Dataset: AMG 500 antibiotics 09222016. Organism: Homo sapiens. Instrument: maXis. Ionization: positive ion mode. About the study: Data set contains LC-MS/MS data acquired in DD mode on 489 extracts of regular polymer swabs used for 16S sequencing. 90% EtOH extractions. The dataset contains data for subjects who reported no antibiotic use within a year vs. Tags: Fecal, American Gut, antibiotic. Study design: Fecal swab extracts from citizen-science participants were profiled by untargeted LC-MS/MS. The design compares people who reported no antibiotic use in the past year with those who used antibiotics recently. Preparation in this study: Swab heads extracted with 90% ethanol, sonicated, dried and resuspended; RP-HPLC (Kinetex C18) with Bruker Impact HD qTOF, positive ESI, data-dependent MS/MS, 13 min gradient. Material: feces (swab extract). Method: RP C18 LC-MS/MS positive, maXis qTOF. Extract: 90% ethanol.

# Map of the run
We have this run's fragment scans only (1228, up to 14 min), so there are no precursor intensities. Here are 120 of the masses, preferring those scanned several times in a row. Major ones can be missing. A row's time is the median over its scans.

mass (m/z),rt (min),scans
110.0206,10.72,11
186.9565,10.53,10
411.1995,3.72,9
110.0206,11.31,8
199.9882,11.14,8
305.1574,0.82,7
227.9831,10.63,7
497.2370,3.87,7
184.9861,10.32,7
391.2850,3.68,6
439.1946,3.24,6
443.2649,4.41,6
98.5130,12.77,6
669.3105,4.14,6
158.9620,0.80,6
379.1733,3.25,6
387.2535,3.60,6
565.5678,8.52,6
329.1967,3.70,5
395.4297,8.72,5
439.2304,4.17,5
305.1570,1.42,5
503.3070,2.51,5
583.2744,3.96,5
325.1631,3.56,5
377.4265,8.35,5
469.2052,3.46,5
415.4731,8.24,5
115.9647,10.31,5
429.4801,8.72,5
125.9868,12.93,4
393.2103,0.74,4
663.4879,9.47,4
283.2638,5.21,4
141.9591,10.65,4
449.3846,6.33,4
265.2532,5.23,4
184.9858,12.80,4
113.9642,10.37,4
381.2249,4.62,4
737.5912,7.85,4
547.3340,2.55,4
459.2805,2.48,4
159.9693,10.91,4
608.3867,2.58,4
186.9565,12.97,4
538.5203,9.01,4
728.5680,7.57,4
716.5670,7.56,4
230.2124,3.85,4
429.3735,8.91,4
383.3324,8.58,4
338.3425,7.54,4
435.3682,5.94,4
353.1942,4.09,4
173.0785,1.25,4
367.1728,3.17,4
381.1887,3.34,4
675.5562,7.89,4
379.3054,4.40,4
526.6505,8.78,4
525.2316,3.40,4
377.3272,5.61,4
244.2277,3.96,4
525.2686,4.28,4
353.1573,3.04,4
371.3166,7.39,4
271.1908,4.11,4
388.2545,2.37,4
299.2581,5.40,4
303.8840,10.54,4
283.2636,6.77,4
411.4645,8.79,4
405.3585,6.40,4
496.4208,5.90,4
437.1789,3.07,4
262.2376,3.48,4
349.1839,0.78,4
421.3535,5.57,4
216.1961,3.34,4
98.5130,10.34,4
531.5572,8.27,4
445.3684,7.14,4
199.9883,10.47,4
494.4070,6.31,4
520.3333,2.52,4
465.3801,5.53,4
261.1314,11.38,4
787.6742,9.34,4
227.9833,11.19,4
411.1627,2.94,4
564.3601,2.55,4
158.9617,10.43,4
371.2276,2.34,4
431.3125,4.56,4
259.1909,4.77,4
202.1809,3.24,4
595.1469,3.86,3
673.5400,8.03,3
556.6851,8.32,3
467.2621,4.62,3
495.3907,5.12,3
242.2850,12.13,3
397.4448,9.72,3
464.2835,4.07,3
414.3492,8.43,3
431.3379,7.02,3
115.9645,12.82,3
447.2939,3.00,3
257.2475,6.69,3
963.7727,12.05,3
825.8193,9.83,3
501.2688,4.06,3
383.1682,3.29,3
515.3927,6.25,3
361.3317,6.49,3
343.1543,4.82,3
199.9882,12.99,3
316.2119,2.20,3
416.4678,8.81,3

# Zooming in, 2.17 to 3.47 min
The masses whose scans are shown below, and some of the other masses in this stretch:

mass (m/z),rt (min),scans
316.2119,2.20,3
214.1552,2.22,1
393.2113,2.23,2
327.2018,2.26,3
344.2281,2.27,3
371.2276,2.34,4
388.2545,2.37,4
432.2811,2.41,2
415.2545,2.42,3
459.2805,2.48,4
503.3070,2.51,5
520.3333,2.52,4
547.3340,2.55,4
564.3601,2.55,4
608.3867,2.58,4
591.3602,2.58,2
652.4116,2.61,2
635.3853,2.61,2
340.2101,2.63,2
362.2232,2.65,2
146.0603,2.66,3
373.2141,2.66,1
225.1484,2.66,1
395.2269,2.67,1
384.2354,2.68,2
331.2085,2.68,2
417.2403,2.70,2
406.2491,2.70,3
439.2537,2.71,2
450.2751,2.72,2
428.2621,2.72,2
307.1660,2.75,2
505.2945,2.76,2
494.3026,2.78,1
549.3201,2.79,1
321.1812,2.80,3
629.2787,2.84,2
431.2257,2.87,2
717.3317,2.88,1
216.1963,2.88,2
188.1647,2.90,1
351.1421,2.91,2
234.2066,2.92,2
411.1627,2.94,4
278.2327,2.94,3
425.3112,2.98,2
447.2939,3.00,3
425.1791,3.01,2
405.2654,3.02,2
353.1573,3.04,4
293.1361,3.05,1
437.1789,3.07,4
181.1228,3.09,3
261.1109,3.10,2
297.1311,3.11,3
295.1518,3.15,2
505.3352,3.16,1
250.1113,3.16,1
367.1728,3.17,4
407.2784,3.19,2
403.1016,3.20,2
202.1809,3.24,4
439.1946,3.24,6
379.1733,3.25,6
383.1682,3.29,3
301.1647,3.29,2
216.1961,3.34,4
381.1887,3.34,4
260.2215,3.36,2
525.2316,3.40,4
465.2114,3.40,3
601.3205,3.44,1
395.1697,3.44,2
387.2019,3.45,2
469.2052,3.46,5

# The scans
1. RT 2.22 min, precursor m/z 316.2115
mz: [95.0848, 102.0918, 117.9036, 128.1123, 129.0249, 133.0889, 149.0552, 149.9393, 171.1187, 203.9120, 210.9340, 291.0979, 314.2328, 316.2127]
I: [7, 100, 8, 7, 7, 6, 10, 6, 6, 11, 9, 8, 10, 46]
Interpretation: Ion formula probably C16H30NO5+. A better scan would help confirm this. Confidence 0.72.
Possible structures for C16H29NO5 [M+H]+ (probability): COC(=O)CCC(=O)OCCN1C(C)(C)CC(O)CC1(C)C, p=24%; C=C(CC(=O)OC)OOCCN1C(C)(C)CC(O)CC1(C)C, p=14%; not listed, p=62%
Peaks: 316.2127 C16H30NO5+ precursor; 102.0918 C5H12NO+; 95.0848 C7H11+

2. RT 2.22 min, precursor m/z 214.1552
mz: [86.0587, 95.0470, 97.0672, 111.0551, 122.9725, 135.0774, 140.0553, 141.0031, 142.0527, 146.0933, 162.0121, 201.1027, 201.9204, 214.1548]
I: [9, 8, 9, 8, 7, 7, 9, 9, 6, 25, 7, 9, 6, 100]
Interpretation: Losses from the precursor: C5H8 to 146.0933. Low-mass fragments fit 111.0551 C5H7N2O+. No confident formula. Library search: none.

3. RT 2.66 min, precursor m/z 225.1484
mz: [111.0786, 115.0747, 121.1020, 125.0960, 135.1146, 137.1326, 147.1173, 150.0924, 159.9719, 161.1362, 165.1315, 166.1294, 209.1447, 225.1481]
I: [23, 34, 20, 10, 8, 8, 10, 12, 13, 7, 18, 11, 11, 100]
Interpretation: Ion formula probably C13H21O3+.

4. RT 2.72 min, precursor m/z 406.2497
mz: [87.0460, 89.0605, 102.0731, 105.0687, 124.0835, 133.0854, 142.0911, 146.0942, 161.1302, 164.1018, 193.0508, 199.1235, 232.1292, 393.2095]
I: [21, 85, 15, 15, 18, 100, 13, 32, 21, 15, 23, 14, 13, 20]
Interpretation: Low-mass fragments fit 89.0605 C4H9O2+. Possible markers: 89.0605 (polyethylene glycol unit). No confident formula. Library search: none.

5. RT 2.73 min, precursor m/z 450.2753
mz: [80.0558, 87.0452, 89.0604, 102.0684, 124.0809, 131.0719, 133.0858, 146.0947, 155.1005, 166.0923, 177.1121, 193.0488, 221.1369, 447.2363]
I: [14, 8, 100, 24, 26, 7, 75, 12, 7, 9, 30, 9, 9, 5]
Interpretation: Low-mass fragments fit 89.0604 C4H9O2+, 87.0452 C4H7O2+. Possible markers: 89.0604 (polyethylene glycol unit). No confident formula. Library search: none.

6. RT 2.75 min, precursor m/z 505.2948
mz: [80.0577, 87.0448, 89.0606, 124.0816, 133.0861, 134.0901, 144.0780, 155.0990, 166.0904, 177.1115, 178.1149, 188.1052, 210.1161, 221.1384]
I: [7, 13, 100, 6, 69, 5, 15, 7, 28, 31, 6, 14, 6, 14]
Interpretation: Low-mass fragments fit 89.0606 C4H9O2+, 87.0448 C4H7O2+. Possible markers: 89.0606 (polyethylene glycol unit). No confident formula. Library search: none.

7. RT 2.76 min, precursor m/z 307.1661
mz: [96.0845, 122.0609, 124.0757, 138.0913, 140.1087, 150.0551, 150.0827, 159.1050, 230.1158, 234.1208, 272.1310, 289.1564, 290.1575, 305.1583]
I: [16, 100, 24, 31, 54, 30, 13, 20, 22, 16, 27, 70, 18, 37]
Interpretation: Ion formula probably C16H23N2O4+. Confidence 0.59.
Peaks: 289.1564 C16H21N2O3+ (loss of H2O); 159.1050 C11H13N+•; 150.0551 C8H8NO2+; 138.0913 C8H12NO+; 124.0757 C7H10NO+; 122.0609 C7H8NO+

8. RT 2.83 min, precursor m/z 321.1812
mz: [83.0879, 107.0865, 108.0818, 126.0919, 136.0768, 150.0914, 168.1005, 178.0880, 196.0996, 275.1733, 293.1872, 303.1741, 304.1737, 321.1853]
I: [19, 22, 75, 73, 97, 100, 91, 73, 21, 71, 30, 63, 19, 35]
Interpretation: Composition C17H25N2O4+; not identified further. A better scan would help confirm this.

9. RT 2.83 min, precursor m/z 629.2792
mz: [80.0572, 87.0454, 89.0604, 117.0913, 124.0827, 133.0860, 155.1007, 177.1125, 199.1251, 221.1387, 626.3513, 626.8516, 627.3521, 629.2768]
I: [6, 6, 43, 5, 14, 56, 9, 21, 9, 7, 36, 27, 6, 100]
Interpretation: Likely formula C28H46O14 ([M+Na]+, ion C28H46NaO14+). Confidence 0.87. Class: Benzene and substituted derivatives. This ion alone may not settle the call.
Peaks: 629.2768 C28H46NaO14+ precursor; 221.1387 C10H21O5+; 177.1125 C8H17O4+; 133.0860 C6H13O3+; 117.0913 C6H13O2+; 89.0604 C4H9O2+

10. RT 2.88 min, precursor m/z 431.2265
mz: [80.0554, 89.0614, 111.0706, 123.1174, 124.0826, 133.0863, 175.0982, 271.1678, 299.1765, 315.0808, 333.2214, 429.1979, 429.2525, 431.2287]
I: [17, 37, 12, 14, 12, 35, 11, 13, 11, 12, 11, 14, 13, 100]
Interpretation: Ion formula probably C19H36NaO9+. This ion alone may not settle the call.

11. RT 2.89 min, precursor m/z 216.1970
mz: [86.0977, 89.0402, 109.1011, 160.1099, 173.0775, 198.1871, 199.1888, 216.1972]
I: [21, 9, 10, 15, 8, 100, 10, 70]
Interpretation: Composition C12H26NO2+; not identified further. A better scan would help confirm this.

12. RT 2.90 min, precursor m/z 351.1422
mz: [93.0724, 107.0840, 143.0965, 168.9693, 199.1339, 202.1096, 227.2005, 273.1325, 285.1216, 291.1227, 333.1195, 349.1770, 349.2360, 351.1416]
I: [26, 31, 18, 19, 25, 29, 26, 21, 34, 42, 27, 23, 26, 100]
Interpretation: Ion formula probably C16H24NaO7+. A better scan would help confirm this. Some main peaks are unassigned, so the spectrum may be mixed.

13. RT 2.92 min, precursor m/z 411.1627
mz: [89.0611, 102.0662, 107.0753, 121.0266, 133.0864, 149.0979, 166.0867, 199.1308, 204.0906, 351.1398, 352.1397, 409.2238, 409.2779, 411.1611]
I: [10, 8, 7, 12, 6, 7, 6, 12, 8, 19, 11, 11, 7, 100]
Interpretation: Ion formula probably C18H28NaO9+. A better scan would help confirm this.

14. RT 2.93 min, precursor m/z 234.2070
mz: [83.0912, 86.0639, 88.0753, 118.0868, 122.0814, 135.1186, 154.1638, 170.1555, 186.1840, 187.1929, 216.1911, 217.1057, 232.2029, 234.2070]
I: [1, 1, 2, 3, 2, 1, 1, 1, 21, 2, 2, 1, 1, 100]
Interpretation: Composition C12H28NO3+; not identified further. A better scan would help confirm this.

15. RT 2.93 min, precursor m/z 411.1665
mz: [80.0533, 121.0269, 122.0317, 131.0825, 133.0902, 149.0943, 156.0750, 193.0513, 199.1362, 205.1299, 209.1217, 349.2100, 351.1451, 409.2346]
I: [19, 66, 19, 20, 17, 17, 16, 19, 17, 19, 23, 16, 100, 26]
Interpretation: Losses from the precursor: C2H4O2 to 351.1451. No confident formula. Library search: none.

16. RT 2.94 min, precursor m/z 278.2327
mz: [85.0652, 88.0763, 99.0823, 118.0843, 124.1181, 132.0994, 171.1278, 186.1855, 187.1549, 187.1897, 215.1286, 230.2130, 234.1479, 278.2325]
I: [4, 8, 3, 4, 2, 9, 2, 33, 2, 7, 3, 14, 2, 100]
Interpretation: Likely formula C14H31NO4 ([M+H]+, ion C14H32NO4+). Confidence 0.86. Class: Organonitrogen compounds. A better scan would help confirm this.
Possible structures for C14H31NO4 [M+H]+ (probability): CCCCCCCC[N+]([O-])(CCO)CCOCCO (in silico), p=17%; 3-[2,3-dihydroxypropyl(octyl)amino]propane-1,2-diol, CCCCCCCCN(CC(O)CO)CC(O)CO, p=3%; not listed, p=80%
Peaks: 278.2325 C14H32NO4+ precursor; 230.2130 C13H28NO2+ (loss of CH4O2); 186.1855 C11H24NO+ (loss of C3H8O3); 88.0763 C4H10NO+; 85.0652 C5H9O+

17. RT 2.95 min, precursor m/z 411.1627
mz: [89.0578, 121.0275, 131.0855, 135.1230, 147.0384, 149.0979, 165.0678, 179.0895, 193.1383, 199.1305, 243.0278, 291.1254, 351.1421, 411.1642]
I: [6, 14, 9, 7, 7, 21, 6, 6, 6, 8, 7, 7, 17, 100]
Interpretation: Ion formula probably C18H28NaO9+. A better scan would help confirm this.

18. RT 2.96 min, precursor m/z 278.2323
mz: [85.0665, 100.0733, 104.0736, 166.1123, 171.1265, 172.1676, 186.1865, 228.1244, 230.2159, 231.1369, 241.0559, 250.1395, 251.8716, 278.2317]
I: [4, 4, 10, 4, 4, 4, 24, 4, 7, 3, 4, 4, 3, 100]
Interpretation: Composition C14H32NO4+; not identified further. A better scan would help confirm this.

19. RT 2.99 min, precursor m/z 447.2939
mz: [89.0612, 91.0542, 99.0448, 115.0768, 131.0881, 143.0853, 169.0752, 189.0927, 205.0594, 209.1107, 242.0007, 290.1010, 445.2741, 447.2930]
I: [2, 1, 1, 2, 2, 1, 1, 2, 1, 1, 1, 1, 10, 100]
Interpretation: Ion formula probably C21H44NaO8+. This ion alone may not settle the call.

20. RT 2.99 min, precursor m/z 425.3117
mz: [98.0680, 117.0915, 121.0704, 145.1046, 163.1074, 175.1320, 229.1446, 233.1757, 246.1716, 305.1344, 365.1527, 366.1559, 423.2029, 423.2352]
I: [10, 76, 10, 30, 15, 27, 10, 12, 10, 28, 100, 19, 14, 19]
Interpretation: Ion formula probably C21H45O8+.

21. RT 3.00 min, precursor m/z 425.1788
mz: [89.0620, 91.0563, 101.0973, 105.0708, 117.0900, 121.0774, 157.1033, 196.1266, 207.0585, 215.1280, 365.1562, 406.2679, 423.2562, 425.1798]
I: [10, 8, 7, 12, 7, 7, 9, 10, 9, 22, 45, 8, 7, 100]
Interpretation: Ion formula probably C19H30NaO9+. A better scan would help confirm this.

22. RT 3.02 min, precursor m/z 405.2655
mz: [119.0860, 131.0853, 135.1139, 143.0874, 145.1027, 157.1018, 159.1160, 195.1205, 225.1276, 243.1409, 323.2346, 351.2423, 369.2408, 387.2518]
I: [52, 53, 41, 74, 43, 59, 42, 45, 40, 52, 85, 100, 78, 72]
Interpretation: Composition C24H37O5+; not identified further. A better scan would help confirm this. Some main peaks are unassigned, so the spectrum may be mixed.

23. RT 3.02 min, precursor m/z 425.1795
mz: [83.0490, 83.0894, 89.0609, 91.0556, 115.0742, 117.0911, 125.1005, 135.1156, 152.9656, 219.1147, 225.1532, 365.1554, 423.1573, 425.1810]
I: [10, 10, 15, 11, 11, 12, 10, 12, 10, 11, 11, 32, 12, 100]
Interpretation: Ion formula probably C19H30NaO9+. A better scan would help confirm this.

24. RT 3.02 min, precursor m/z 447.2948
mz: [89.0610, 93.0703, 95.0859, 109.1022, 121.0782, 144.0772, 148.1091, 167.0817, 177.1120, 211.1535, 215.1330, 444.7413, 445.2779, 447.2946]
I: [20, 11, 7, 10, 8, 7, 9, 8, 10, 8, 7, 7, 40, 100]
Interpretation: Low-mass fragments fit 109.1022 C8H13+, 95.0859 C7H11+, 93.0703 C7H9+. No confident formula. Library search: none.

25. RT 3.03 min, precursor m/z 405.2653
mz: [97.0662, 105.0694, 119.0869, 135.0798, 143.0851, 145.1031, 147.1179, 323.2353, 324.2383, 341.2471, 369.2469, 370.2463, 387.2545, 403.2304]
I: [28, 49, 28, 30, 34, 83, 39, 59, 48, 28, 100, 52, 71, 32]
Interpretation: Composition C24H37O5+; not identified further. A better scan would help confirm this.

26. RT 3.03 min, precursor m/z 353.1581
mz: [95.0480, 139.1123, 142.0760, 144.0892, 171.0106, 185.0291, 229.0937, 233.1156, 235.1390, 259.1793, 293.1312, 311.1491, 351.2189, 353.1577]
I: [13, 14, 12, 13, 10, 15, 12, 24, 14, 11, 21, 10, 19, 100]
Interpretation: Ion formula probably C16H26NaO7+. A better scan would help confirm this.

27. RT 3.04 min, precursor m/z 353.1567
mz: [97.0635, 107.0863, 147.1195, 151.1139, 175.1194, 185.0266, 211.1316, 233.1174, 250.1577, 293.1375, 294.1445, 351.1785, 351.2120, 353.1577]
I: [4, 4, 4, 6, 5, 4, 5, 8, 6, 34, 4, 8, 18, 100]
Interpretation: Ion formula probably C16H26NaO7+. Confidence 0.81.
Peaks: 353.1577 C16H26NaO7+ precursor; 293.1375 C14H22NaO5+ (loss of C2H4O2); 250.1577 C15H22O3+•; 233.1174 C14H17O3+; 211.1316 C10H20NaO3+; 107.0863 C8H11+; 97.0635 C4H10NaO+

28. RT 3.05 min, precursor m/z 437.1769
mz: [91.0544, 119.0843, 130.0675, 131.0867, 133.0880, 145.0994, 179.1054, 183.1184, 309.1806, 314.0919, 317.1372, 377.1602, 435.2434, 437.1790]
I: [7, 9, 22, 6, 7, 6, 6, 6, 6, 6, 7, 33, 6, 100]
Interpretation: Composition C20H30NaO9+; not identified further. A better scan would help confirm this.

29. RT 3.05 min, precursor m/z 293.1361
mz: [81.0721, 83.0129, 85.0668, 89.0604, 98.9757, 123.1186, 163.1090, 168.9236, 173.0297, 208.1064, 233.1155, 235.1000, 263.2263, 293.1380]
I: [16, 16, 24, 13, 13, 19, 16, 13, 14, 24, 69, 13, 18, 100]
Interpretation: Ion formula probably C14H22NaO5+.

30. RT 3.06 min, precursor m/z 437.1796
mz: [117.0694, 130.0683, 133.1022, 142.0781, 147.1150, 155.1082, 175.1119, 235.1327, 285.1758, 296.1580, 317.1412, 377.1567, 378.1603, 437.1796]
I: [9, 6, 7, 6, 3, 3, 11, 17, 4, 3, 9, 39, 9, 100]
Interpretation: Likely formula C20H30O9 ([M+Na]+, ion C20H30NaO9+). Confidence 0.93. Class: Carboxylic acids and derivatives. A better scan would help confirm this.
Possible structures for C20H30O9 [M+Na]+ (probability): C=C(CCOC(C)=O)CC1CC(OC(C)=O)C(OC(C)=O)C(CCOC(C)=O)O1, p=10%; CC(=O)OC(C)CC(CC(CC1CC2CC(CC(=O)O2)O1)OC(C)=O)OC(C)=O (in silico), p=8%; CC(=O)OC(C)CC(CC(CC1CC(OC(C)=O)C=CO1)OC(C)=O)OC(C)=O (in silico), p=5%; C=CC(CC(COC(C)=O)OC(C)=O)OC(C=C)CC(COC(C)=O)OC(C)=O, p=3%; not listed, p=74%
Peaks: 437.1796 C20H30NaO9+ precursor; 377.1567 C18H26NaO7+ (loss of C2H4O2); 317.1412 C18H21O5+; 235.1327 C14H19O3+; 175.1119 C12H15O+; 142.0781 C11H10+•; 133.1022 C10H13+; 117.0694 C9H9+

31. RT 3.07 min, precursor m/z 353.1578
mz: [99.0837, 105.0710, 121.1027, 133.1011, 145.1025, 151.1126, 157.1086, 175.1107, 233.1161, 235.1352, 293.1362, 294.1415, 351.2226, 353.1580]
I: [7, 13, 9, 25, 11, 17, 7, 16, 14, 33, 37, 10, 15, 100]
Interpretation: Ion formula probably C16H26NaO7+. A better scan would help confirm this. Confidence 0.80.
Peaks: 353.1580 C16H26NaO7+ precursor; 293.1362 C14H22NaO5+ (loss of C2H4O2); 233.1161 C12H18NaO3+; 175.1107 C10H16NaO+; 151.1126 C10H15O+; 145.1025 C11H13+; 133.1011 C10H13+; 105.0710 C8H9+

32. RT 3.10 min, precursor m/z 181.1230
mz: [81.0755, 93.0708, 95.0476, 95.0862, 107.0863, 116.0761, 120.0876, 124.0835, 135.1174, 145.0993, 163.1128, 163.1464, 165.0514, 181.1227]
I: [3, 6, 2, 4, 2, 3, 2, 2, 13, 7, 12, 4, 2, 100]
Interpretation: Likely formula C11H16O2 ([M+H]+, ion C11H17O2+). Confidence 0.87.
Possible structures for C11H16O2 [M+H]+ (probability): Dihydroactinidiolide, CC1(C)CCCC2(C)OC(=O)C=C12, p=39%; C=C1C(=O)OC2CCC(C)CCC12, p=6%; not listed, p=55%
Peaks: 181.1227 C11H17O2+ precursor; 163.1128 C11H15O+ (loss of H2O); 135.1174 C10H15+ (loss of CH2O2); 107.0863 C8H11+ (loss of C3H6O2); 95.0862 C7H11+ (loss of C4H6O2); 93.0708 C7H9+ (loss of C4H8O2)

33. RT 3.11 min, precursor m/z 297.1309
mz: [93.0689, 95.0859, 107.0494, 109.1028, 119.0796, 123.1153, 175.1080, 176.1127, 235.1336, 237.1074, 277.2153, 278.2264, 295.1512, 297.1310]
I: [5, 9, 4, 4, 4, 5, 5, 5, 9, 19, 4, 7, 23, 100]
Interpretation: Ion formula probably C13H22NaO6+.

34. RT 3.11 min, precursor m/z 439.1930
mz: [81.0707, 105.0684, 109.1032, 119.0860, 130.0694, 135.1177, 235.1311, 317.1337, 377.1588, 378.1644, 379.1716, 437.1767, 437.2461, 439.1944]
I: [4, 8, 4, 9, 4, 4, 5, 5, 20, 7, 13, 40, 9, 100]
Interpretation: Ion formula probably C20H32NaO9+. A better scan would help confirm this.

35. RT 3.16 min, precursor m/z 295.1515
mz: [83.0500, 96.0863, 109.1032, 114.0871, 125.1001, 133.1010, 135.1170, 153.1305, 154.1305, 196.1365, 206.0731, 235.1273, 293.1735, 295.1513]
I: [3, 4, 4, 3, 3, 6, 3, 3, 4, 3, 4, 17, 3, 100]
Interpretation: Ion formula probably C14H24NaO5+.

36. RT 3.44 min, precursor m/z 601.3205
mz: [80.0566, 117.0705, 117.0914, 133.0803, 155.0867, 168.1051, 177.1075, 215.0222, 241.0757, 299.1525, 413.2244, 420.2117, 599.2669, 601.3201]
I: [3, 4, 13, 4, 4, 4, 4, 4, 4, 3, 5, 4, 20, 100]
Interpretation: Low-mass fragments fit 155.0867 C12H11+, 117.0705 C9H9+. No confident formula. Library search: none.

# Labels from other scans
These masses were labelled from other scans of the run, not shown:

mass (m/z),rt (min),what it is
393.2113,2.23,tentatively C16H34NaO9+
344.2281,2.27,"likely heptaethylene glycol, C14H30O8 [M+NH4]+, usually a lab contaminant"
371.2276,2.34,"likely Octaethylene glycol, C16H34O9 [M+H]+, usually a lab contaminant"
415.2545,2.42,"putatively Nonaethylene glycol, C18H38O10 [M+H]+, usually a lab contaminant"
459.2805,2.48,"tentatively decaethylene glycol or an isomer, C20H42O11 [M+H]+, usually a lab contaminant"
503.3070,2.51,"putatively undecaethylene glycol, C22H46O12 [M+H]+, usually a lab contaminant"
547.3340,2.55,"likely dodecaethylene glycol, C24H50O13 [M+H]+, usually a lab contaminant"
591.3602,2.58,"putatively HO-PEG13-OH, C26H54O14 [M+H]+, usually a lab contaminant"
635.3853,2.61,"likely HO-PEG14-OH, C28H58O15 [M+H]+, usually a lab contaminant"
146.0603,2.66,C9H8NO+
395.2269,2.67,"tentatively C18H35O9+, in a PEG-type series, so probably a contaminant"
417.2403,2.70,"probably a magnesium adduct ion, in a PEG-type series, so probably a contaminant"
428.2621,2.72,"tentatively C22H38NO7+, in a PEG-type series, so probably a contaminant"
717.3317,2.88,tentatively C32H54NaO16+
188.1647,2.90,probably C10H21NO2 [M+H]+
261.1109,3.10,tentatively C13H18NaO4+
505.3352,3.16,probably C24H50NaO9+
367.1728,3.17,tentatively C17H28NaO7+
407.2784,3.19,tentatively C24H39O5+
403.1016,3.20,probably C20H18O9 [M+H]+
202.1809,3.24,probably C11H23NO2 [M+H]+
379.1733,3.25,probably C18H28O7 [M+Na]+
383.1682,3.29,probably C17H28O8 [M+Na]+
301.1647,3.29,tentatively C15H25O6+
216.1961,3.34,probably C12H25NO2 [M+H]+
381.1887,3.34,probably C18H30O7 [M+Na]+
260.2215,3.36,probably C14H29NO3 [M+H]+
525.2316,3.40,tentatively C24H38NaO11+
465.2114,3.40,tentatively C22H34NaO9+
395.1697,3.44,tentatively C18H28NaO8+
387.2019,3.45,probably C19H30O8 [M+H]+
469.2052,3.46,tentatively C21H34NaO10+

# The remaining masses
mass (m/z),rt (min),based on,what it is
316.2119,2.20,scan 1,tentatively C16H30NO5+
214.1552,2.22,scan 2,unlabelled
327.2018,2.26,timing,"probably [M+H]+ of the molecule that gives 344.2281 (likely heptaethylene glycol), usually a lab contaminant"
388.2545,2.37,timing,"probably [M+NH4]+ of the molecule that gives 371.2276 (likely Octaethylene glycol), usually a lab contaminant"
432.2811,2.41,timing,"probably [M+NH4]+ of the molecule that gives 415.2545 (putatively Nonaethylene glycol), usually a lab contaminant"
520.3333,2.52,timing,"probably [M+NH4]+ of the molecule that gives 503.3070 (putatively undecaethylene glycol), usually a lab contaminant"
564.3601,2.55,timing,"probably [M+NH4]+ of the molecule that gives 547.3340 (likely dodecaethylene glycol), usually a lab contaminant"
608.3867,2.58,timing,"probably [M+NH4]+ of the molecule that gives 591.3602 (putatively HO-PEG13-OH), usually a lab contaminant"
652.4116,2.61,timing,"probably [M+NH4]+ of the molecule that gives 635.3853 (likely HO-PEG14-OH), usually a lab contaminant"
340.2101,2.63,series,"probably a PEG-type polymer or detergent, in a series with steps of C2H4O"
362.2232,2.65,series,"probably a PEG-type polymer or detergent, in a series with steps of C2H4O"
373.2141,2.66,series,"probably a PEG-type polymer or detergent, in a series with steps of C2H4O"
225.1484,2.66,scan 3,tentatively C13H21O3+
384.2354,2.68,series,"probably a PEG-type polymer or detergent, in a series with steps of C2H4O"
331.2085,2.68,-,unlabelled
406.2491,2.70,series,"probably a PEG-type polymer or detergent, in a series with steps of C2H4O"
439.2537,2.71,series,"probably a PEG-type polymer or detergent, in a series with steps of C2H4O"
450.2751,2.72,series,"probably a PEG-type polymer or detergent, in a series with steps of C2H4O"
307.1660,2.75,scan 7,tentatively C16H23N2O4+
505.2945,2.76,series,"probably a PEG-type polymer or detergent, in a series with steps of C2H4O"
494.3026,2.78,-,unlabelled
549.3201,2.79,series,"probably a PEG-type polymer or detergent, in a series with steps of C2H4O"
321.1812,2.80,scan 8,probably C17H25N2O4+
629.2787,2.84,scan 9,probably C28H46O14 [M+Na]+
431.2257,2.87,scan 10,tentatively C19H36NaO9+
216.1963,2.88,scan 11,probably C12H26NO2+
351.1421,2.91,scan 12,tentatively C16H24NaO7+ (the spectrum may be mixed)
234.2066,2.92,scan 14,probably C12H28NO3+
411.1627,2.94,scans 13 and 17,tentatively C18H28NaO9+
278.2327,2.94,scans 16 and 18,probably C14H31NO4 [M+H]+
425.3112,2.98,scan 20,tentatively C21H45O8+
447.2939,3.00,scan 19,tentatively C21H44NaO8+
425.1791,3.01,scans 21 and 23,tentatively C19H30NaO9+
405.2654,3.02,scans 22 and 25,probably C24H37O5+ (the spectrum may be mixed)
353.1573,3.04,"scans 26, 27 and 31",tentatively C16H26NaO7+
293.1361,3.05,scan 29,tentatively C14H22NaO5+
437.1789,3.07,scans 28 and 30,probably C20H30O9 [M+Na]+
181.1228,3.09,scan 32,probably C11H16O2 [M+H]+
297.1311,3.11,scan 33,tentatively C13H22NaO6+
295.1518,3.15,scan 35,tentatively C14H24NaO5+
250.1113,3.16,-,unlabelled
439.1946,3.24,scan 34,tentatively C20H32NaO9+
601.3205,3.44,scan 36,unlabelled

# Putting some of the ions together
- At 2.27 min, 2 masses probably come from one molecule, likely heptaethylene glycol (C14H30O8), usually a lab contaminant: 344.2281 [M+NH4]+ and 327.2018 [M+H]+.
- At 2.34 min, 2 masses probably come from one molecule, likely Octaethylene glycol (C16H34O9), usually a lab contaminant: 371.2276 [M+H]+ and 388.2545 [M+NH4]+.
- At 2.42 min, 2 masses probably come from one molecule, putatively Nonaethylene glycol (C18H38O10), usually a lab contaminant: 415.2545 [M+H]+ and 432.2811 [M+NH4]+.
- At 2.51 min, 2 masses probably come from one molecule, putatively undecaethylene glycol (C22H46O12), usually a lab contaminant: 503.3070 [M+H]+ and 520.3333 [M+NH4]+.
- At 2.55 min, 2 masses probably come from one molecule, likely dodecaethylene glycol (C24H50O13), usually a lab contaminant: 547.3340 [M+H]+ and 564.3601 [M+NH4]+.
- At 2.58 min, 2 masses probably come from one molecule, putatively HO-PEG13-OH (C26H54O14), usually a lab contaminant: 591.3602 [M+H]+ and 608.3867 [M+NH4]+.
- At 2.61 min, 2 masses probably come from one molecule, likely HO-PEG14-OH (C28H58O15), usually a lab contaminant: 635.3853 [M+H]+ and 652.4116 [M+NH4]+.